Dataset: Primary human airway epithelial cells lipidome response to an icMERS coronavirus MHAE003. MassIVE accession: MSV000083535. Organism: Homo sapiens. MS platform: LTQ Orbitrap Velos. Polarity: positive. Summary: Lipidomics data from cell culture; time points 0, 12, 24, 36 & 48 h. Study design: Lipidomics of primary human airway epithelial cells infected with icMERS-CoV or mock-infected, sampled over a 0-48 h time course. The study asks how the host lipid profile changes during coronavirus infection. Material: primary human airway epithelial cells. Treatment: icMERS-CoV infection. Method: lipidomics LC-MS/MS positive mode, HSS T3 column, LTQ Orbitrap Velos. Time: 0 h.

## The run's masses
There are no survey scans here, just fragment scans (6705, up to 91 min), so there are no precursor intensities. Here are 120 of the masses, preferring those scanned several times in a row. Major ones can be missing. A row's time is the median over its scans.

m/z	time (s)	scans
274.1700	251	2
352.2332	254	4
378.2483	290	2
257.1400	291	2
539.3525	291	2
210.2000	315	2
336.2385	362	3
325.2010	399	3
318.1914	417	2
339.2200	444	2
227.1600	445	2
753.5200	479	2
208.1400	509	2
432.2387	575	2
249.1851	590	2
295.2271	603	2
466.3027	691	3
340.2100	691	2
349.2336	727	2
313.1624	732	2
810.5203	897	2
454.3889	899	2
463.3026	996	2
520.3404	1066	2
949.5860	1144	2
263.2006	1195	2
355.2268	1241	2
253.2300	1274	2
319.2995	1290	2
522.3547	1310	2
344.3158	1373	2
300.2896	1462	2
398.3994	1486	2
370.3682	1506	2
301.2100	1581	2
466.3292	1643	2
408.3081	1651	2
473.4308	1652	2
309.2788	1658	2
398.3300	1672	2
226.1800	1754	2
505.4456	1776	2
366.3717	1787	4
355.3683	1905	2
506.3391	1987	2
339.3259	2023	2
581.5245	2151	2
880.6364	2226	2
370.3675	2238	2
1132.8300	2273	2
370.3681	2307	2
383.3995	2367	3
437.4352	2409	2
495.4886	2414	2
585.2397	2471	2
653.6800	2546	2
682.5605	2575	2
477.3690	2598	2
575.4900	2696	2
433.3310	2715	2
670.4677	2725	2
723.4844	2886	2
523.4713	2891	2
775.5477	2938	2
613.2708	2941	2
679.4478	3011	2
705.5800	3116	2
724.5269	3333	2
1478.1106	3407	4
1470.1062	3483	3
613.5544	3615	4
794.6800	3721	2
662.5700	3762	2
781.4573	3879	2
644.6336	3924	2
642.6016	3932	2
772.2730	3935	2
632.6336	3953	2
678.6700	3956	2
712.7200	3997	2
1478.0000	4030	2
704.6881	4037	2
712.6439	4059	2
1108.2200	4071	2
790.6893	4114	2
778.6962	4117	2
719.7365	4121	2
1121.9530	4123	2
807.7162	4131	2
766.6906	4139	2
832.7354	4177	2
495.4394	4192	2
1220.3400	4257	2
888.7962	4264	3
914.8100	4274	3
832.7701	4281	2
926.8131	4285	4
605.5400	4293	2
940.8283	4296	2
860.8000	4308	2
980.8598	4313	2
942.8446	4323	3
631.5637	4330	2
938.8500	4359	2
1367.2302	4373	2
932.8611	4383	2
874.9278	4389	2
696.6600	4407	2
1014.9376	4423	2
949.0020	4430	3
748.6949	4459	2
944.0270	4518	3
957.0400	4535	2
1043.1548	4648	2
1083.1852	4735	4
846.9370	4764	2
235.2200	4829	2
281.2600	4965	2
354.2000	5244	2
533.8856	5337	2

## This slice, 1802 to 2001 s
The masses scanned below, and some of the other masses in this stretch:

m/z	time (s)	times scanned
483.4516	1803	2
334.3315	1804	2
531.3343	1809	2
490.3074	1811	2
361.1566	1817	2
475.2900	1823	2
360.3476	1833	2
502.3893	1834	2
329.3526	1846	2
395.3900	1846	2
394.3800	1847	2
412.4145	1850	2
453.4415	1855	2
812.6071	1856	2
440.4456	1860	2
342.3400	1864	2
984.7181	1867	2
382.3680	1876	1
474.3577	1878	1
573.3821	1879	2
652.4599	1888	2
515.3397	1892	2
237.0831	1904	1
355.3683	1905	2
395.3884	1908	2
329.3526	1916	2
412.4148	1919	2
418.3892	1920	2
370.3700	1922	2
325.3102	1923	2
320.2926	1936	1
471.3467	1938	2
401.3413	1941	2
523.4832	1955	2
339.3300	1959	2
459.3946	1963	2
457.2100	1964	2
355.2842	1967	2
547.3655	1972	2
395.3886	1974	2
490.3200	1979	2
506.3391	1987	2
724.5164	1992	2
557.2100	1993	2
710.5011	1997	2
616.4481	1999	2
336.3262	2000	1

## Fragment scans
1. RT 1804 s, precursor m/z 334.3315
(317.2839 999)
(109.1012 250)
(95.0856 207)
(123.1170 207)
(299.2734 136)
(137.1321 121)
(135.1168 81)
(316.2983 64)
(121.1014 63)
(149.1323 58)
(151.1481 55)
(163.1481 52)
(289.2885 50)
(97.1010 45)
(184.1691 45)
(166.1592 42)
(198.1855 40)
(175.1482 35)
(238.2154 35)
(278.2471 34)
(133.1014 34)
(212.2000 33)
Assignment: By mass alone: 123.1170 C9H15+, 121.1014 C9H13+, 109.1012 C8H13+, 95.0856 C7H11+.

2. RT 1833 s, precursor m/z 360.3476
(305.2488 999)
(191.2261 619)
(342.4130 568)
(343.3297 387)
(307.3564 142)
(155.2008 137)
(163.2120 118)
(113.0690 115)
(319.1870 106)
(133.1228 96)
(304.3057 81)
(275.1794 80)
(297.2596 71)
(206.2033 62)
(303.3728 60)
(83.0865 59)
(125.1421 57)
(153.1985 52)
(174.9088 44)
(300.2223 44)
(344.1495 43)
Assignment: By mass alone: 133.1228 C7H17O2+, 83.0865 C6H11+.

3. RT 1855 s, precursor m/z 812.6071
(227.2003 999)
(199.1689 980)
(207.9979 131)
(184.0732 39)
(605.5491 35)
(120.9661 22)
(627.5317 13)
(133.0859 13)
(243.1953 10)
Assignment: Likely CCCCCCCCCCCC(=O)OCCOCCOCCOCCOCCOCCOCCOCCOCCOCCOC(=O)CCCCCCCCC or a close isomer (C42H82O13, [M+NH4]+). (p = 0.76).
Peak formulas, by exact mass: 199.1689: C12H23O2+; 227.2003: C14H27O2+

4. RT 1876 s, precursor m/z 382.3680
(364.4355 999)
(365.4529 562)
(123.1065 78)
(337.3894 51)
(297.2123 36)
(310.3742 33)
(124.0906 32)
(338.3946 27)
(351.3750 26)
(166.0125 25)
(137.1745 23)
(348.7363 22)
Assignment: Ion formula probably C24H48NO2+. Much of the strong signal is not assigned to this ion.

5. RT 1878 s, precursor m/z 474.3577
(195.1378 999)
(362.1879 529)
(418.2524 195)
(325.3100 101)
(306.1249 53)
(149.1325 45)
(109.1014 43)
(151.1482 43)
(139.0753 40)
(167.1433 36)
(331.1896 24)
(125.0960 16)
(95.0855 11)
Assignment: Ion formula probably C29H48NO4+. (p = 0.66).
Peak formulas, by exact mass: 109.1014: C8H13+; 139.0753: C8H11O2+; 149.1325: C11H17+; 151.1482: C11H19+; 195.1378: C12H19O2+; 325.3100: C21H41O2+ (loss of C8H7NO2)

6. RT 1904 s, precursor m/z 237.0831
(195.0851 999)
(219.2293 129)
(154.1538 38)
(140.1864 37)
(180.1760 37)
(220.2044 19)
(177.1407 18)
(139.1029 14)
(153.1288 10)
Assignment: Likely inorganic or metal-containing ion. This scan alone may not settle the call. (p = 0.91)

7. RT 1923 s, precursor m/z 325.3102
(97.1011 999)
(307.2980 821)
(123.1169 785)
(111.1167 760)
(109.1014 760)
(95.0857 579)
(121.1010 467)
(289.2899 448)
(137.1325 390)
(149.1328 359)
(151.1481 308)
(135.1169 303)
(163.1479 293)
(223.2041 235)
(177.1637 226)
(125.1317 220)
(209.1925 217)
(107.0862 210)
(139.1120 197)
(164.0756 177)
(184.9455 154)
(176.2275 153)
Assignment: Likely formula C21H40O2 ([M+H]+, ion C21H41O2+). (p = 0.90).
Peak formulas, by exact mass: 95.0857: C7H11+; 97.1011: C7H13+; 107.0862: C8H11+; 109.1014: C8H13+; 111.1167: C8H15+; 121.1010: C9H13+; 123.1169: C9H15+; 125.1317: C9H17+; 135.1169: C10H15+; 137.1325: C10H17+ (loss of C11H24O2); 139.1120: C9H15O+ (loss of C12H26O); 149.1328: C11H17+; 151.1481: C11H19+ (loss of C10H22O2); 163.1479: C12H19+; 177.1637: C13H21+; 223.2041: C15H27O+ (loss of C6H14O); 289.2899: C21H37+ (loss of 2 H2O); 307.2980: C21H39O+ (loss of H2O)

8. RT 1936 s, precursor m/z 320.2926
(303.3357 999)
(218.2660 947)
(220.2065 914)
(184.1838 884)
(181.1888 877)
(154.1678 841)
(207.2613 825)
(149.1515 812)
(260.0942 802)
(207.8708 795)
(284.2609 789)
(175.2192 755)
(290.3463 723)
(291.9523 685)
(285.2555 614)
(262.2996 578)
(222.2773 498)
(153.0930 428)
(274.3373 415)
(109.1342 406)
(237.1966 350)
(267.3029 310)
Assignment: Ion formula probably C21H38NO+. This scan alone may not settle the call. Much of the strong signal is not assigned to this ion.

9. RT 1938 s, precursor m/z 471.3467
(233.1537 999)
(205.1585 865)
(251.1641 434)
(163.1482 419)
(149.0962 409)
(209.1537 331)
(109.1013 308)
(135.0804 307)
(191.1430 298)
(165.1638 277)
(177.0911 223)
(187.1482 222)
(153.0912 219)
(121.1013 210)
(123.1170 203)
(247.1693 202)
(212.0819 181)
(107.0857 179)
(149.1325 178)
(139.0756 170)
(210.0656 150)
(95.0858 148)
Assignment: Likely formula C30H46O4 ([M+H]+, ion C30H47O4+). (p = 0.79).
Peak formulas, by exact mass: 95.0858: C7H11+; 107.0857: C8H11+; 109.1013: C8H13+; 121.1013: C9H13+; 123.1170: C9H15+; 135.0804: C9H11O+; 139.0756: C8H11O2+; 149.0962: C10H13O+; 149.1325: C11H17+; 153.0912: C9H13O2+; 163.1482: C12H19+; 165.1638: C12H21+; 177.0911: C11H13O2+; 187.1482: C14H19+; 191.1430: C13H19O+; 205.1585: C14H21O+; 209.1537: C13H21O2+; 233.1537: C15H21O2+; 247.1693: C16H23O2+; 251.1641: C15H23O3+

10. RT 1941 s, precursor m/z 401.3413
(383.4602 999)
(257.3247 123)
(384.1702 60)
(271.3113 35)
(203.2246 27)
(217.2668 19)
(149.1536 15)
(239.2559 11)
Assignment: Ion formula C27H45O2+; adduct and structure open. This scan alone may not settle the call. Much of the strong signal is not assigned to this ion.

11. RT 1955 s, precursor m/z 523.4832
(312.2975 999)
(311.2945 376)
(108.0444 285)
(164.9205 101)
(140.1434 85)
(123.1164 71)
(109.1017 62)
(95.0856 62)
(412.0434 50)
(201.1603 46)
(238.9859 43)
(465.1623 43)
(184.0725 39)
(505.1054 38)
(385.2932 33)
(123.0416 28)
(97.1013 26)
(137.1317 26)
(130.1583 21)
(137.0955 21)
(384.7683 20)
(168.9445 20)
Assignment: By mass alone: 140.1434 C9H18N+, 109.1017 C8H13+, 95.0856 C7H11+.

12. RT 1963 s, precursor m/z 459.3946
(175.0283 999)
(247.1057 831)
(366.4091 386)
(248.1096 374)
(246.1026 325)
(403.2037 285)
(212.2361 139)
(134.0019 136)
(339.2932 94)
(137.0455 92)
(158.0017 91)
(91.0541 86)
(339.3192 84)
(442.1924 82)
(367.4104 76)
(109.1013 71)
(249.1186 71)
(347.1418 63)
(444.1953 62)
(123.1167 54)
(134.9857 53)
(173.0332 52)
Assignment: By mass alone: 123.1167 C9H15+, 109.1013 C8H13+, 91.0541 C7H7+.

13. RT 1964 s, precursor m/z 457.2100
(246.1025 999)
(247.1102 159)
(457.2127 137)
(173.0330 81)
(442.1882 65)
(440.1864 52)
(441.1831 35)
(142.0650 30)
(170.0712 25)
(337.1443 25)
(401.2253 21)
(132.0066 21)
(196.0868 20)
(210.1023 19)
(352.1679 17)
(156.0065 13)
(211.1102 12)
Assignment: Tentatively Sudan Black B, CC1(C)Nc2cccc3c(N=Nc4ccc(N=Nc5ccccc5)c5ccccc45)ccc(c23)N1 (C29H24N6, [M+H]+). (p = 0.68).
Chance of each structure for C29H24N6 [M+H]+: Sudan Black B, CC1(C)Nc2cccc3c(N=Nc4ccc(N=Nc5ccccc5)c5ccccc45)ccc(c23)N1 (68%); CC1(C)Nc2cccc3ccc(N=Nc4ccc(N=Nc5ccccc5)c5ccccc45)c(c23)N1 (8%); something else (24%)
Peak formulas, by exact mass: 246.1025: C16H12N3+; 440.1864: C29H22N5+ (loss of NH3); 457.2127: precursor

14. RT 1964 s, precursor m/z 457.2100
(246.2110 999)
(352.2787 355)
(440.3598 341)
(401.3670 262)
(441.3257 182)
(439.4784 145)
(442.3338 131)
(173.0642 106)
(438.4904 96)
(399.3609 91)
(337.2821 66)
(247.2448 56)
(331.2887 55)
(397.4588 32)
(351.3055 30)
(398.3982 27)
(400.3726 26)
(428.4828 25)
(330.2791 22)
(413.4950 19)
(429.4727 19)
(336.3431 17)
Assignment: Ion formula probably C29H25N6+. This scan alone may not settle the call. Much of the strong signal is not assigned to this ion.

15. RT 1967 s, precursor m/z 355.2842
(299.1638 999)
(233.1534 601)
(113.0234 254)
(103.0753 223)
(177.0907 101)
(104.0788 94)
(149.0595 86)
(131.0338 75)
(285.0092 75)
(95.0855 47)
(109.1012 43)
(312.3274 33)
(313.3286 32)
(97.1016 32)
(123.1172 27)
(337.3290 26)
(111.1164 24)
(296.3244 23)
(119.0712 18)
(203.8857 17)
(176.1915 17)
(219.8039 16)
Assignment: Ion formula probably C21H39O4+. This scan alone may not settle the call.

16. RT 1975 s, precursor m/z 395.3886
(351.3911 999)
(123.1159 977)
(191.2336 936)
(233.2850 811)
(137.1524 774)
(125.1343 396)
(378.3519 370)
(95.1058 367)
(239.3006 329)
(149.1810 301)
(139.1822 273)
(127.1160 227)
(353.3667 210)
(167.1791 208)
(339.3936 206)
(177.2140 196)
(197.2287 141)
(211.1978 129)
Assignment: Ion formula C26H51O2+; adduct and structure open. This scan alone may not settle the call. Much of the strong signal is not assigned to this ion.

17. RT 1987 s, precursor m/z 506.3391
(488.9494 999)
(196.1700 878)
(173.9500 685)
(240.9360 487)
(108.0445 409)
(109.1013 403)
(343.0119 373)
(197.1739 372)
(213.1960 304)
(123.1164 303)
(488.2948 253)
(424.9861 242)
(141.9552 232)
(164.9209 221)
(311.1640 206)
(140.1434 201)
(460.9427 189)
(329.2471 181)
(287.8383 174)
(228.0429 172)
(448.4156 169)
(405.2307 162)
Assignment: By mass alone: 140.1434 C9H18N+, 109.1013 C8H13+.

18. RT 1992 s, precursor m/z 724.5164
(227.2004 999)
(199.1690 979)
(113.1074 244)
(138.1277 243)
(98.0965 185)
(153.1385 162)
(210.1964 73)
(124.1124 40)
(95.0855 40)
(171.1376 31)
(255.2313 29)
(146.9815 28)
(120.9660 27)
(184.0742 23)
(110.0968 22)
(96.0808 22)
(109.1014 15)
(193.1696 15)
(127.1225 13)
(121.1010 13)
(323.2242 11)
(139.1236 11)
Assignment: By mass alone: 153.1385 C9H17N2+, 138.1277 C9H16N+, 113.1074 C6H13N2+, 98.0965 C6H12N+.

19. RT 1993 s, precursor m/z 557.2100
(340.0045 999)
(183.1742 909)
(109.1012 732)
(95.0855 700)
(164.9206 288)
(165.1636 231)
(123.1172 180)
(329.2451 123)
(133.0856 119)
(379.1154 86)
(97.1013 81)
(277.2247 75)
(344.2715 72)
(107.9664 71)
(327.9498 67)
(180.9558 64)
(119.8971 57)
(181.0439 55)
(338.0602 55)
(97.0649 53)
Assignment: By mass alone: 165.1636 C12H21+, 123.1172 C9H15+, 109.1012 C8H13+, 97.1013 C7H13+, 95.0855 C7H11+.

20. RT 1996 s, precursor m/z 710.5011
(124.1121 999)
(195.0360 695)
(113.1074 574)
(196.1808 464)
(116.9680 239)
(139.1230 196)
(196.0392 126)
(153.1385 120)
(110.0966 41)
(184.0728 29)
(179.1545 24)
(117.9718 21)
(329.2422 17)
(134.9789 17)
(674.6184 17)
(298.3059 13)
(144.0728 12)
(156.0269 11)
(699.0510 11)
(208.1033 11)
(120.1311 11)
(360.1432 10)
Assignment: By mass alone: 153.1385 C9H17N2+, 139.1230 C8H15N2+, 124.1121 C8H14N+, 113.1074 C6H13N2+.

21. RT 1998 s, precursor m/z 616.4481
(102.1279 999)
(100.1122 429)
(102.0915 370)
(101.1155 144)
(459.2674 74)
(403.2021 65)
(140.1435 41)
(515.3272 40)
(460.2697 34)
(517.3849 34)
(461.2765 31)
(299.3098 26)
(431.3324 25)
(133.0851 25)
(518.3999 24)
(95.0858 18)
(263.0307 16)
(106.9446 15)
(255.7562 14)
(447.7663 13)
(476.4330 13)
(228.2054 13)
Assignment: By mass alone: 102.1279 C6H16N+, 100.1122 C6H14N+.

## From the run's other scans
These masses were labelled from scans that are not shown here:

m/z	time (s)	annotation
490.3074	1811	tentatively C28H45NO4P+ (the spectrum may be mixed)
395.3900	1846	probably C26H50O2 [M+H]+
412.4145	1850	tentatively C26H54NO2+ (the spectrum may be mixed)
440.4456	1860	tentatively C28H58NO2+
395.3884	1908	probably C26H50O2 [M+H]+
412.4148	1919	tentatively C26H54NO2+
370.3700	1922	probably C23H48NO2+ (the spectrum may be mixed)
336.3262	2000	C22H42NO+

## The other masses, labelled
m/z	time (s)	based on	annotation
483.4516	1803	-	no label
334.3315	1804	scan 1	no label
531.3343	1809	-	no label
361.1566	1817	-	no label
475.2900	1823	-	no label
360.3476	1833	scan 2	no label
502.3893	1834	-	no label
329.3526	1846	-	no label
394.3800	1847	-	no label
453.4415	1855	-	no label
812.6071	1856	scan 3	likely CCCCCCCCCCCC(=O)OCCOCCOCCOCCOCCOCCOCCOCCOCCOCCOC(=O)CCCCCCCCC or an isomer, C42H82O13 [M+NH4]+, usually a lab contaminant
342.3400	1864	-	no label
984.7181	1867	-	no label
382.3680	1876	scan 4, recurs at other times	tentatively C24H48NO2+ (the spectrum may be mixed) (perhaps background, or a peak's tail)
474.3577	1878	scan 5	tentatively C29H48NO4+
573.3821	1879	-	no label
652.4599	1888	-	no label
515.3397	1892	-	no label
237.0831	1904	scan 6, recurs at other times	probably an inorganic or metal-containing ion (perhaps background, or a peak's tail)
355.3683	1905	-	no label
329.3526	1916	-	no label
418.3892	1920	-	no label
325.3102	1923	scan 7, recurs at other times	probably C21H40O2 [M+H]+ (perhaps background, or a peak's tail)
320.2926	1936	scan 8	tentatively C21H38NO+ (the spectrum may be mixed)
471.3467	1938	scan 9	probably C30H46O4 [M+H]+
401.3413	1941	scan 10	probably C27H45O2+ (the spectrum may be mixed)
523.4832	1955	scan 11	no label
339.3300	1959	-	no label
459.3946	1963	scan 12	no label
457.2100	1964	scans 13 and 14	tentatively Sudan Black B, C29H24N6 [M+H]+, usually a lab contaminant
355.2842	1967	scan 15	tentatively C21H39O4+
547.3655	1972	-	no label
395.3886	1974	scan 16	probably C26H51O2+ (the spectrum may be mixed)
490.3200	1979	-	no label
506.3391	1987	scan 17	no label
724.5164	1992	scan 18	no label
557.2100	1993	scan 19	no label
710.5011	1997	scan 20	no label
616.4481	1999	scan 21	no label